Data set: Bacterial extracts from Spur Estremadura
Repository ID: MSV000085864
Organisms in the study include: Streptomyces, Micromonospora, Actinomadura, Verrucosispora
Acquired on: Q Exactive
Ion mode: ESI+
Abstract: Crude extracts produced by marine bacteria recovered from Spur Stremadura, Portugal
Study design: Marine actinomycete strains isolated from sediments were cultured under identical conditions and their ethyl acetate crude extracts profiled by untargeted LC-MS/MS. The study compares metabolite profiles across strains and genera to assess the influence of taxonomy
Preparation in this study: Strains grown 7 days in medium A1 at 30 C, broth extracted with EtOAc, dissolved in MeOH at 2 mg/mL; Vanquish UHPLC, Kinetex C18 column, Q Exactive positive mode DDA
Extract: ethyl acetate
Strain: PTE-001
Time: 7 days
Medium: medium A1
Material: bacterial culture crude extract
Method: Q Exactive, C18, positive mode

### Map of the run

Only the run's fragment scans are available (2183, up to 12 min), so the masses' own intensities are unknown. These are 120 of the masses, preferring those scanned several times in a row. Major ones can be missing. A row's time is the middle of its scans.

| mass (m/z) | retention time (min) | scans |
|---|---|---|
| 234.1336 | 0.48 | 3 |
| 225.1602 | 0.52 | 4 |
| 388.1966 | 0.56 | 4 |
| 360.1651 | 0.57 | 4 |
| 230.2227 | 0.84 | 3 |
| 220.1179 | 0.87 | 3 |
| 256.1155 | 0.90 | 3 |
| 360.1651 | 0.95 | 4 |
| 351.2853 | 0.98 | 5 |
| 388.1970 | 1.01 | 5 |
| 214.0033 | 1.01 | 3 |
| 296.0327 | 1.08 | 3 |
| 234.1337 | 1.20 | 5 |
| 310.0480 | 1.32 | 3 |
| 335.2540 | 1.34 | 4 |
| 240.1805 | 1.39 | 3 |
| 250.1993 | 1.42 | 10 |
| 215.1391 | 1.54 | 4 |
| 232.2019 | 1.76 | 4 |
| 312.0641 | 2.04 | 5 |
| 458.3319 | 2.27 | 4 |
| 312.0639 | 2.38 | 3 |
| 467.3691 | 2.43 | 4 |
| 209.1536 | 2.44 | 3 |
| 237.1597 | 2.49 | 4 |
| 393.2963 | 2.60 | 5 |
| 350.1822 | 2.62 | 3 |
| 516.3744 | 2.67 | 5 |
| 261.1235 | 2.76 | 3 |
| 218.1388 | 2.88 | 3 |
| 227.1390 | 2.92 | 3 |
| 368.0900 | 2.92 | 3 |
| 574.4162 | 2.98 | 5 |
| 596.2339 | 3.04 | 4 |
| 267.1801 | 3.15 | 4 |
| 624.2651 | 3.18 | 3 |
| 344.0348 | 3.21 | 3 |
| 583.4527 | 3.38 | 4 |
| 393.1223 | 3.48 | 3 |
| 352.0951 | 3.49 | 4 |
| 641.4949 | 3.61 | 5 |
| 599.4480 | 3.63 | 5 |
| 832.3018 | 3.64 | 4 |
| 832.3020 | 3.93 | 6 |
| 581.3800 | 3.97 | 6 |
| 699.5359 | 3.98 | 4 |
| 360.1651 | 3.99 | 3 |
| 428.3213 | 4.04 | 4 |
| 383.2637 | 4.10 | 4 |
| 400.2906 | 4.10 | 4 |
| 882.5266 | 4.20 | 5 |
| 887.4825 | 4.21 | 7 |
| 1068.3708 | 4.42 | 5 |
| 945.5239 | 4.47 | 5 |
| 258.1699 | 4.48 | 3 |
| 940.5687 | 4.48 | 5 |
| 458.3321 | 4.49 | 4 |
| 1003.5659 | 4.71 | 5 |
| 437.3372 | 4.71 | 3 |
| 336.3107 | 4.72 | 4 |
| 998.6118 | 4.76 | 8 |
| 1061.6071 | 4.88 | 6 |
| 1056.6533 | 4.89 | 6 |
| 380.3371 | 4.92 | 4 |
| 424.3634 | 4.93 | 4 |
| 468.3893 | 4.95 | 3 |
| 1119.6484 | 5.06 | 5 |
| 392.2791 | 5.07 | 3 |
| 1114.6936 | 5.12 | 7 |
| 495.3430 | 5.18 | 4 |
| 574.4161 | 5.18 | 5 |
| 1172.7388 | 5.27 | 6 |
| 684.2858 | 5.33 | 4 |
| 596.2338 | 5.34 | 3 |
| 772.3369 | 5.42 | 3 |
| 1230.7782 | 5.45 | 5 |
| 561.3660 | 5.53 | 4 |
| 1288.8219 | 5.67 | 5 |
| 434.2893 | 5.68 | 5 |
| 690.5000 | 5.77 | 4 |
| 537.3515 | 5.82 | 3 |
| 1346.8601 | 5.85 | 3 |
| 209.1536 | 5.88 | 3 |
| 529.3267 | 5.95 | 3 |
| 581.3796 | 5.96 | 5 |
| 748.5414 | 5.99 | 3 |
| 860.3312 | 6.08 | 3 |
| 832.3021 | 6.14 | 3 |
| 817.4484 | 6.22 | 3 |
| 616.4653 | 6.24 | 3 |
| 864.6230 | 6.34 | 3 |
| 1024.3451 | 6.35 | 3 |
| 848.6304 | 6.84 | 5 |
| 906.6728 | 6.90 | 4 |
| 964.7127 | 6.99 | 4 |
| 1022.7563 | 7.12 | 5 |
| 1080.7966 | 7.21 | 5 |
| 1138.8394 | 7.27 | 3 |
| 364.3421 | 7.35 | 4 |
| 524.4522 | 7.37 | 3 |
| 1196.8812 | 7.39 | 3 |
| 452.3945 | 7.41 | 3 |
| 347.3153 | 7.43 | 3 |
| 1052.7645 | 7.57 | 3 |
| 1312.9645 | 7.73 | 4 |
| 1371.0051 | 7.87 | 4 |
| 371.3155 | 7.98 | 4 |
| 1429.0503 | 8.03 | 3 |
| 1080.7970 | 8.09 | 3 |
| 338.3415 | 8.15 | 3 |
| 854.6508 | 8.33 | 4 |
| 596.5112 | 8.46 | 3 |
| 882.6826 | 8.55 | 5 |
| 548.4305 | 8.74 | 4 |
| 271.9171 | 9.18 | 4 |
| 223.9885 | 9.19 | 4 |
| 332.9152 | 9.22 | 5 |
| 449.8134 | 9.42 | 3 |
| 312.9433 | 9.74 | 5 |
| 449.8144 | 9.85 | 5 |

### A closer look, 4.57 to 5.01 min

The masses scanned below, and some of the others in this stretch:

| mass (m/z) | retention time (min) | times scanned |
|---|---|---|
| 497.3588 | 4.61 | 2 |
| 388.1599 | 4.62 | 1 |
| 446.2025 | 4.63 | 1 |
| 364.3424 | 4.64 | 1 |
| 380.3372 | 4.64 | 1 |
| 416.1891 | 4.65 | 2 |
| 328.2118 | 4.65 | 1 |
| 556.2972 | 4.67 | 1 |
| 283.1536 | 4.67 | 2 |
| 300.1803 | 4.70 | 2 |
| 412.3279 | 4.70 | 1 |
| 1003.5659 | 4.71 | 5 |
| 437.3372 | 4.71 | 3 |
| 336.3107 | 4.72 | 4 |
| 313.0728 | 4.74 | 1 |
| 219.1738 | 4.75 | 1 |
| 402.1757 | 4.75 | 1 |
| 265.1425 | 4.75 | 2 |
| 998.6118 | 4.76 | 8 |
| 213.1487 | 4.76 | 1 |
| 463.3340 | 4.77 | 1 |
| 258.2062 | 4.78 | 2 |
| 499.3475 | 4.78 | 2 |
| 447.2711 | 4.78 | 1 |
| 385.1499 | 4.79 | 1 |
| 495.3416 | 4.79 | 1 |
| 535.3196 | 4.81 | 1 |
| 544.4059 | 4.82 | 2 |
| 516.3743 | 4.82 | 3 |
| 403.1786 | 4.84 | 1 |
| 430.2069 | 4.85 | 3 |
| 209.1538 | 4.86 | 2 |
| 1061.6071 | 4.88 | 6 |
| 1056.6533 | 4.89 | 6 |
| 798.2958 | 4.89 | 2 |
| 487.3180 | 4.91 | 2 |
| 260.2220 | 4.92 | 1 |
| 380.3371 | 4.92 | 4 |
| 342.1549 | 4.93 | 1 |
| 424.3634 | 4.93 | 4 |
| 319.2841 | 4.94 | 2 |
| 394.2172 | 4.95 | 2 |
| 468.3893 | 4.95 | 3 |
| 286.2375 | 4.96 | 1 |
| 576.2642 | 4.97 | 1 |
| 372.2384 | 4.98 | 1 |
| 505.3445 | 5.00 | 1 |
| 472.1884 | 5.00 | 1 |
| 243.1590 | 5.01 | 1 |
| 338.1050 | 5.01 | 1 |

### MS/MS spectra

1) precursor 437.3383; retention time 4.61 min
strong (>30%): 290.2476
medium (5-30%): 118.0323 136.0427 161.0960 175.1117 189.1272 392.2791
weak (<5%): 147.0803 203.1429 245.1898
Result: Candidate ion formulas, none certain: C25H45N2O4+, score 0.35.

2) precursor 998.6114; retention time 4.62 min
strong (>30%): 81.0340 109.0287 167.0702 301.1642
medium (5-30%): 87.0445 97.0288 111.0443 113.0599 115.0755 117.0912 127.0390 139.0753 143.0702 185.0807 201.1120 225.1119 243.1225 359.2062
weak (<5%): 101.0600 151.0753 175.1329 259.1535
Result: Fragments with one fitting formula: 143.0702 C7H11O3+, 127.0390 C6H7O3+, 117.0912 C6H13O2+, 115.0755 C6H11O2+, 113.0599 C6H9O2+, 111.0443 C6H7O2+, 109.0287 C6H5O2+, 97.0288 C5H5O2+, 87.0445 C4H7O2+, 81.0340 C5H5O+.

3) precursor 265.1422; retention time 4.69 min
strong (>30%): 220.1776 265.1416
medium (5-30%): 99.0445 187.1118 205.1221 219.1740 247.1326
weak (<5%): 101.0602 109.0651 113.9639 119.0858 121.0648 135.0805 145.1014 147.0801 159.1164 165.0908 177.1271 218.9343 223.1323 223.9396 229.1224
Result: Neutral losses: H2O to 247.1326, C2H4O2 to 205.1221. Fragments with one fitting formula: 145.1014 C11H13+, 135.0805 C9H11O+, 119.0858 C9H11+, 101.0602 C5H9O2+, 99.0445 C5H7O2+.

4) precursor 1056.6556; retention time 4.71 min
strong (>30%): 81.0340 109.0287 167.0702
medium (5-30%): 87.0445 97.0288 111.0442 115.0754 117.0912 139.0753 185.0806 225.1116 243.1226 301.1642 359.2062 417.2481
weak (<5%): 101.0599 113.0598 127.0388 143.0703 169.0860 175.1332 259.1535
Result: Fragments with one fitting formula: 117.0912 C6H13O2+, 115.0754 C6H11O2+, 111.0442 C6H7O2+, 109.0287 C6H5O2+, 97.0288 C5H5O2+, 87.0445 C4H7O2+.

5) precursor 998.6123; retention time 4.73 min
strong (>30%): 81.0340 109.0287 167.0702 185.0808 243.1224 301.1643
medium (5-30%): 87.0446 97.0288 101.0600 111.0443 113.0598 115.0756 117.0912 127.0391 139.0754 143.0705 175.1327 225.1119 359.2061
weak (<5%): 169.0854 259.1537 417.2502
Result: Fragments with one fitting formula: 143.0705 C7H11O3+, 139.0754 C8H11O2+, 127.0391 C6H7O3+, 117.0912 C6H13O2+, 115.0756 C6H11O2+, 113.0598 C6H9O2+, 111.0443 C6H7O2+, 109.0287 C6H5O2+, 101.0600 C5H9O2+, 97.0288 C5H5O2+, 87.0446 C4H7O2+, 81.0340 C5H5O+.

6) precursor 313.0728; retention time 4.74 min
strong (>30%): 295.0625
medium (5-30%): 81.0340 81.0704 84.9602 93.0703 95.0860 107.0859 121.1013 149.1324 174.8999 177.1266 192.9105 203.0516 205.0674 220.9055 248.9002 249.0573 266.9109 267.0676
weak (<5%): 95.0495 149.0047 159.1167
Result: Neutral losses: H2O to 295.0625, CH2O2 to 267.0676. Fragments with one fitting formula: 121.1013 C9H13+, 107.0859 C8H11+, 95.0860 C7H11+, 93.0703 C7H9+, 81.0340 C5H5O+.

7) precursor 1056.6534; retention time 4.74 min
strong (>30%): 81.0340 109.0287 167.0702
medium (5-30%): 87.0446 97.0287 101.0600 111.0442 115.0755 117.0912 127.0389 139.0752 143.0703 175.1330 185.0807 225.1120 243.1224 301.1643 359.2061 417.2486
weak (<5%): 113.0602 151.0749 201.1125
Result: Fragments with one fitting formula: 143.0703 C7H11O3+, 127.0389 C6H7O3+, 117.0912 C6H13O2+, 115.0755 C6H11O2+, 111.0442 C6H7O2+, 109.0287 C6H5O2+, 101.0600 C5H9O2+, 97.0287 C5H5O2+.

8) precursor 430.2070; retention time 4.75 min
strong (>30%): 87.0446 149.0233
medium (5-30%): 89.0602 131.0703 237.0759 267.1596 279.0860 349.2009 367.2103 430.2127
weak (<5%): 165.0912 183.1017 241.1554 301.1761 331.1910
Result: Likely formula C20H28O9 ([M+NH4]+, ion C20H32NO9+). Estimated probability 0.84. Class: Benzene and substituted derivatives.
Peaks: 267.1596 C15H23O4+ loss of C5H9NO5 | 237.0759 C12H13O5+ loss of C8H19NO4 | 149.0233 C8H5O3+ | 131.0703 C6H11O3+ | 89.0602 C4H9O2+ | 87.0446 C4H7O2+

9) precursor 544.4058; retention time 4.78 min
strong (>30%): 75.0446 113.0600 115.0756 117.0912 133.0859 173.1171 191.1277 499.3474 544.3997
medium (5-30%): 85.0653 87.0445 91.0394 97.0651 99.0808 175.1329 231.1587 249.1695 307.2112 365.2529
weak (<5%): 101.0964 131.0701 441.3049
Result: Likely formula C26H54O10 ([M+NH4]+, ion C26H58NO10+). Estimated probability 0.86.
Peaks: 544.3997 precursor | 499.3474 C24H51O10+ loss of C2H7N | 249.1695 C12H25O5+ | 231.1587 C12H23O4+ | 191.1277 C9H19O4+ | 175.1329 C9H19O3+ | 173.1171 C9H17O3+ | 133.0859 C6H13O3+ | 131.0701 C6H11O3+ | 117.0912 C6H13O2+ | 115.0756 C6H11O2+ | 113.0600 C6H9O2+ | 99.0808 C6H11O+ | 97.0651 C6H9O+ | 91.0394 C3H7O3+ | 87.0445 C4H7O2+ | 85.0653 C5H9O+ | 75.0446 C3H7O2+

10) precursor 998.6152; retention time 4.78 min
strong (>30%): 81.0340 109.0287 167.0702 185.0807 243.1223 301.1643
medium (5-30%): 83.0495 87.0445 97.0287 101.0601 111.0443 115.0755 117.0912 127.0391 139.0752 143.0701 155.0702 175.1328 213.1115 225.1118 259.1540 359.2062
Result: Fragments with one fitting formula: 155.0702 C8H11O3+, 143.0701 C7H11O3+, 127.0391 C6H7O3+, 117.0912 C6H13O2+, 115.0755 C6H11O2+, 111.0443 C6H7O2+, 109.0287 C6H5O2+, 101.0601 C5H9O2+, 97.0287 C5H5O2+, 87.0445 C4H7O2+, 83.0495 C5H7O+.

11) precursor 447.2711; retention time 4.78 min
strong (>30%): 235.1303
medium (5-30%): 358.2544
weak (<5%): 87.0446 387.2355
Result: Tentative composition C24H40NaO6+. Estimated probability 0.73.
Peaks: 235.1303 C12H20NaO3+

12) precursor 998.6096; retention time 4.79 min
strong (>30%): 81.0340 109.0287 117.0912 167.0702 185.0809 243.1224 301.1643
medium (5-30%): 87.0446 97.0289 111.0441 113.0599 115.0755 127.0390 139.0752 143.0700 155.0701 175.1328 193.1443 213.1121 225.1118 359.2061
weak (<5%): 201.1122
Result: Fragments with one fitting formula: 155.0701 C8H11O3+, 143.0700 C7H11O3+, 127.0390 C6H7O3+, 117.0912 C6H13O2+, 115.0755 C6H11O2+, 113.0599 C6H9O2+, 111.0441 C6H7O2+, 109.0287 C6H5O2+, 97.0289 C5H5O2+, 87.0446 C4H7O2+.

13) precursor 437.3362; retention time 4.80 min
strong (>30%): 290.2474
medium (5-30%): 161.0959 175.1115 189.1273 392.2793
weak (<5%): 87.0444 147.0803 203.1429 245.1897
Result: Neutral losses: C2H7N to 392.2793. Candidate ion formulas, none certain: C25H45N2O4+, score 0.59. If right, neutral C25H44N2O4, [M+H]+. Assuming C25H45N2O4+: assigned ions: 392.2793 C23H38NO4+, 290.2474 C19H32NO+, 245.1897 C17H25O+, 189.1273 C13H17O+, 175.1115 C12H15O+, 161.0959 C11H13O+.

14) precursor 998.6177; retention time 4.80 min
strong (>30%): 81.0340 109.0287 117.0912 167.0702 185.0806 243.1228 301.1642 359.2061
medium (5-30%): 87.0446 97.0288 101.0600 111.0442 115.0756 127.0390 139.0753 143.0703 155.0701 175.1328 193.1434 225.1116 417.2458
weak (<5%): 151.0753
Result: Fragments with one fitting formula: 155.0701 C8H11O3+, 143.0703 C7H11O3+, 127.0390 C6H7O3+, 117.0912 C6H13O2+, 115.0756 C6H11O2+, 111.0442 C6H7O2+, 109.0287 C6H5O2+, 101.0600 C5H9O2+, 97.0288 C5H5O2+, 81.0340 C5H5O+.

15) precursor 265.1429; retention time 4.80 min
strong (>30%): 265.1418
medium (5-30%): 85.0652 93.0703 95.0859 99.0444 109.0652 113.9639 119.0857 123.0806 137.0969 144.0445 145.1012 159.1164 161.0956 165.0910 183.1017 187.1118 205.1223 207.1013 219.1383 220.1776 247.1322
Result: The ion is C15H21O4+. Estimated probability 1.00.
Peaks: 265.1418 precursor | 247.1322 C15H19O3+ loss of H2O | 219.1383 C14H19O2+ loss of CH2O2 | 207.1013 C12H15O3+ loss of C3H6O | 205.1223 C13H17O2+ loss of C2H4O2 | 187.1118 C13H15O+ loss of C2H6O3 | 183.1017 C10H15O3+ loss of C5H6O | 165.0910 C10H13O2+ loss of C5H8O2 | 161.0956 C11H13O+ loss of C4H8O3 | 159.1164 C12H15+ loss of C3H6O4 | 145.1012 C11H13+ loss of C4H8O4 | 137.0969 C9H13O+ loss of C6H8O3 | 123.0806 C8H11O+ loss of C7H10O3 | 119.0857 C9H11+ loss of C6H10O4 | 109.0652 C7H9O+ loss of C8H12O3 | 99.0444 C5H7O2+ loss of C10H14O2 | 95.0859 C7H11+ loss of C8H10O4 | 93.0703 C7H9+ loss of C8H12O4 | 85.0652 C5H9O+ loss of C10H12O3

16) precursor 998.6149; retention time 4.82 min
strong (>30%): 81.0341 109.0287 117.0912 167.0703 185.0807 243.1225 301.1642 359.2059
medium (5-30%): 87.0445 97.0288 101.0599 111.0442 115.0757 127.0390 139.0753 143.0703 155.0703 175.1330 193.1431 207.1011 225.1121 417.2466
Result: Fragments with one fitting formula: 167.0703 C9H11O3+, 155.0703 C8H11O3+, 143.0703 C7H11O3+, 139.0753 C8H11O2+, 127.0390 C6H7O3+, 117.0912 C6H13O2+, 115.0757 C6H11O2+, 111.0442 C6H7O2+, 109.0287 C6H5O2+, 101.0599 C5H9O2+, 97.0288 C5H5O2+, 87.0445 C4H7O2+.

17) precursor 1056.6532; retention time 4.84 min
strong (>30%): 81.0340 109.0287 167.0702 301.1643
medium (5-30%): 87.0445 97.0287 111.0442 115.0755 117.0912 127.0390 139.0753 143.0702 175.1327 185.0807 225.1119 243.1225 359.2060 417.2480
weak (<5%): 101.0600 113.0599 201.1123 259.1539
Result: Fragments with one fitting formula: 143.0702 C7H11O3+, 139.0753 C8H11O2+, 127.0390 C6H7O3+, 117.0912 C6H13O2+, 115.0755 C6H11O2+, 111.0442 C6H7O2+, 109.0287 C6H5O2+, 97.0287 C5H5O2+, 87.0445 C4H7O2+.

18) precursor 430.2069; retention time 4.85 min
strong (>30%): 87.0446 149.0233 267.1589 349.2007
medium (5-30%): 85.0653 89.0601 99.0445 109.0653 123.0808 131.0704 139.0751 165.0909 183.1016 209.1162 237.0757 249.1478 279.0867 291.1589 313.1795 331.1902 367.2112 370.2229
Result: Likely formula C20H28O9 ([M+NH4]+, ion C20H32NO9+). Estimated probability 0.79. Class: Benzene and substituted derivatives. A better scan would help confirm this.
Peaks: 291.1589 C17H23O4+ loss of C3H9NO5 | 267.1589 C15H23O4+ loss of C5H9NO5 | 249.1478 C15H21O3+ loss of C5H11NO6 | 237.0757 C12H13O5+ loss of C8H19NO4 | 209.1162 C12H17O3+ | 183.1016 C10H15O3+ | 165.0909 C10H13O2+ | 149.0233 C8H5O3+ | 139.0751 C8H11O2+ | 131.0704 C6H11O3+ | 123.0808 C8H11O+ | 109.0653 C7H9O+ | 99.0445 C5H7O2+ | 89.0601 C4H9O2+ | 87.0446 C4H7O2+ | 85.0653 C5H9O+

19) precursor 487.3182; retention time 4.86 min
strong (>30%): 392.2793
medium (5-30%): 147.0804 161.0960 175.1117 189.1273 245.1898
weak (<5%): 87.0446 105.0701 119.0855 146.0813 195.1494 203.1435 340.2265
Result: Tentative composition C28H43N2O5+. Estimated probability 0.61.
Peaks: 392.2793 C23H38NO4+ loss of C5H5NO | 340.2265 C22H30NO2+ loss of C6H13NO3 | 245.1898 C17H25O+ | 189.1273 C13H17O+ | 175.1117 C12H15O+ | 161.0960 C11H13O+ | 147.0804 C10H11O+ | 87.0446 C4H7O2+

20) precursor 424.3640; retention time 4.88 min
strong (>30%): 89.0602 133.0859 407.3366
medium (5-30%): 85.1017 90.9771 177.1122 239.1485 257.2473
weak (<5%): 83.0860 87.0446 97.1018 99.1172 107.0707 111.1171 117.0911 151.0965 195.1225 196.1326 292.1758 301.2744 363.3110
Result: Laureth-5, CCCCCCCCCCCCOCCOCCOCCOCCOCCO or a close isomer (C22H46O6, [M+NH4]+). Estimated probability 0.95. Class: Organooxygen compounds.
Peaks: 407.3366 C22H47O6+ loss of NH3 | 239.1485 C10H23O6+ loss of C12H27N | 151.0965 C6H15O4+ | 85.1017 C6H13+
Candidates for C22H46O6 [M+NH4]+, with the chance of each: Laureth-5, CCCCCCCCCCCCOCCOCCOCCOCCOCCO: 41% | something else: 59%

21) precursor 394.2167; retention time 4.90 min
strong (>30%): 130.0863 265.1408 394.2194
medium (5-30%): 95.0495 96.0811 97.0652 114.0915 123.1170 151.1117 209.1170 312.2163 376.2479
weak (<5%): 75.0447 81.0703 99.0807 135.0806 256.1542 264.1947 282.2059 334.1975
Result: Fragments with one fitting formula: 151.1117 C10H15O+, 130.0863 C6H12NO2+, 123.1170 C9H15+, 114.0915 C6H12NO+, 97.0652 C6H9O+, 96.0811 C6H10N+, 95.0495 C6H7O+.

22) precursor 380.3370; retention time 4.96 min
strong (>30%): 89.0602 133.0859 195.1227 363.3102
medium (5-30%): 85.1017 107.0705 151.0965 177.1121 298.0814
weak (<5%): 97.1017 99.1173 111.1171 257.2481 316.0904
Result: 3,6,9,12-Tetraoxatetracosan-1-ol, CCCCCCCCCCCCOCCOCCOCCOCCO or a close isomer (C20H42O5, [M+NH4]+). Estimated probability 0.90. Class: Organooxygen compounds.
Peaks: 363.3102 C20H43O5+ loss of NH3 | 195.1227 C8H19O5+ loss of C12H27N | 151.0965 C6H15O4+ | 107.0705 C4H11O3+ | 85.1017 C6H13+
Candidates for C20H42O5 [M+NH4]+, with the chance of each: 3,6,9,12-Tetraoxatetracosan-1-ol, CCCCCCCCCCCCOCCOCCOCCOCCO: 41% | 2-[2-[2-[2-(3-methylundecoxy)ethoxy]ethoxy]ethoxy]ethanol, CCCCCCCCC(C)CCOCCOCCOCCOCCO: 6% | something else: 53%

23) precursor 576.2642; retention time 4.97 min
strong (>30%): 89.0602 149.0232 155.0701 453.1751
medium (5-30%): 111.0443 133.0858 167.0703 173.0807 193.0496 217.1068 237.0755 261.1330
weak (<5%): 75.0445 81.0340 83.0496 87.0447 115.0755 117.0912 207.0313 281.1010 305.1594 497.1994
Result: Likely formula C26H38O13 ([M+NH4]+, ion C26H42NO13+). Estimated probability 0.96.
Peaks: 261.1330 C12H21O6+ | 237.0755 C12H13O5+ | 217.1068 C10H17O5+ | 193.0496 C10H9O4+ | 173.0807 C8H13O4+ | 167.0703 C9H11O3+ | 155.0701 C8H11O3+ | 149.0232 C8H5O3+ | 133.0858 C6H13O3+ | 111.0443 C6H7O2+ | 89.0602 C4H9O2+ | 83.0496 C5H7O+

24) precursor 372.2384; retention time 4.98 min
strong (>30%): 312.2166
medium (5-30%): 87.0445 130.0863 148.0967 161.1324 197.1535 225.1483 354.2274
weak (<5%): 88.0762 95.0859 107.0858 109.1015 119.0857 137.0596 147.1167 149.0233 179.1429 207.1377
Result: Likely formula C19H33NO6 ([M+H]+, ion C19H34NO6+). Estimated probability 0.92.
Peaks: 354.2274 C19H32NO5+ loss of H2O | 312.2166 C17H30NO4+ loss of C2H4O2 | 225.1483 C13H21O3+ loss of C6H13NO3 | 197.1535 C12H21O2+ loss of C7H13NO4 | 161.1324 C12H17+ | 148.0967 C6H14NO3+ | 130.0863 C6H12NO2+ | 88.0762 C4H10NO+ | 87.0445 C4H7O2+

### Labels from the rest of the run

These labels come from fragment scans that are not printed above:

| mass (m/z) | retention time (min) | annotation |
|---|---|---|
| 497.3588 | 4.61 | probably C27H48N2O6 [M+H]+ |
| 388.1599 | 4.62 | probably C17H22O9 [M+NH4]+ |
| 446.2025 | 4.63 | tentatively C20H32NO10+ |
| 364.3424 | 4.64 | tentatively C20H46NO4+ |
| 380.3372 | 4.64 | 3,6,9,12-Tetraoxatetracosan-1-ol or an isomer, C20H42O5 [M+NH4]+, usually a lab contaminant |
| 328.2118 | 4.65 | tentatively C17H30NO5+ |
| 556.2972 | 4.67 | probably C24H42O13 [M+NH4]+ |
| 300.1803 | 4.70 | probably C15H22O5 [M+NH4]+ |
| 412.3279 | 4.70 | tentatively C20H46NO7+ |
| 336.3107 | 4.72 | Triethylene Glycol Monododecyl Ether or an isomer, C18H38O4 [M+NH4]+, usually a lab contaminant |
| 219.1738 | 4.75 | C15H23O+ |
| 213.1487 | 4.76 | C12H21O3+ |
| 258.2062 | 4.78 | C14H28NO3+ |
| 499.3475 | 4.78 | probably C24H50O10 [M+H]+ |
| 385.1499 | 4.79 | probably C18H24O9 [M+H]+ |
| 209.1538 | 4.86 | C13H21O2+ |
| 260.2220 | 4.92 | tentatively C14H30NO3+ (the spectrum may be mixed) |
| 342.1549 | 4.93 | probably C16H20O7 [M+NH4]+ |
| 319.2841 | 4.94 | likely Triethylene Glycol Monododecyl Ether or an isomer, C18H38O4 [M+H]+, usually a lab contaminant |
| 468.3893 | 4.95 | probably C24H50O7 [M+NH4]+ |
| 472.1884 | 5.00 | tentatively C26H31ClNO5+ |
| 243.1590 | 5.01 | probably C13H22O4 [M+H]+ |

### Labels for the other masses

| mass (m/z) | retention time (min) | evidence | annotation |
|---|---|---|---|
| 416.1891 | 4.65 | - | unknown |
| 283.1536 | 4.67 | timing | probably [M+H]+ of the molecule that gives 300.1803 (C15H22O5) |
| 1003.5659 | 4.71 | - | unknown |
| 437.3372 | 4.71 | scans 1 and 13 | unknown |
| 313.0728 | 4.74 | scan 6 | unknown |
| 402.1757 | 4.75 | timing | probably [M+NH4]+ of the molecule that gives 385.1499 (C18H24O9) |
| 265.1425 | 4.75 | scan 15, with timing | probably [M+H-H2O]+ of the molecule that gives 300.1803 (C15H22O5) |
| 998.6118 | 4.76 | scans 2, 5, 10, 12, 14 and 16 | unknown |
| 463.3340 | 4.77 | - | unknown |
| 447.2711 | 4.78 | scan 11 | tentatively C24H40NaO6+ |
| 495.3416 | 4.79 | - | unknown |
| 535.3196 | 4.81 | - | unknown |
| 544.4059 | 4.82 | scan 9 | probably C26H54O10 [M+NH4]+ |
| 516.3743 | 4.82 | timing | probably [M+NH4]+ of the molecule that gives 499.3475 (C24H50O10) |
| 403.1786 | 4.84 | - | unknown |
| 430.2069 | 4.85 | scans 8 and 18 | probably C20H28O9 [M+NH4]+ |
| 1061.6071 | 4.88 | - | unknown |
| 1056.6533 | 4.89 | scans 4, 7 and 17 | unknown |
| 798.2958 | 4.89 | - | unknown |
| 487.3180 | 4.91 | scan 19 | tentatively C28H43N2O5+ |
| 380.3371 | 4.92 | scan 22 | 3,6,9,12-Tetraoxatetracosan-1-ol or an isomer, C20H42O5 [M+NH4]+, usually a lab contaminant |
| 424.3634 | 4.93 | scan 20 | Laureth-5 or an isomer, C22H46O6 [M+NH4]+, usually a lab contaminant |
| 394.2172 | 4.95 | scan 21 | unknown |
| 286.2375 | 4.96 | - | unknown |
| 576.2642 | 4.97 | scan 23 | probably C26H38O13 [M+NH4]+ |
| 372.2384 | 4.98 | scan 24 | probably C19H33NO6 [M+H]+ |
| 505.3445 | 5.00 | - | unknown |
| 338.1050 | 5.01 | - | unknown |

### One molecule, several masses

- At 4.70 min, 3 masses probably come from one molecule, C15H22O5: 300.1803 [M+NH4]+, 283.1536 [M+H]+ and 265.1425 [M+H-H2O]+.
- At 4.78 min, 2 masses probably come from one molecule, C24H50O10: 499.3475 [M+H]+ and 516.3743 [M+NH4]+.
- At 4.79 min, 2 masses probably come from one molecule, C18H24O9: 385.1499 [M+H]+ and 402.1757 [M+NH4]+.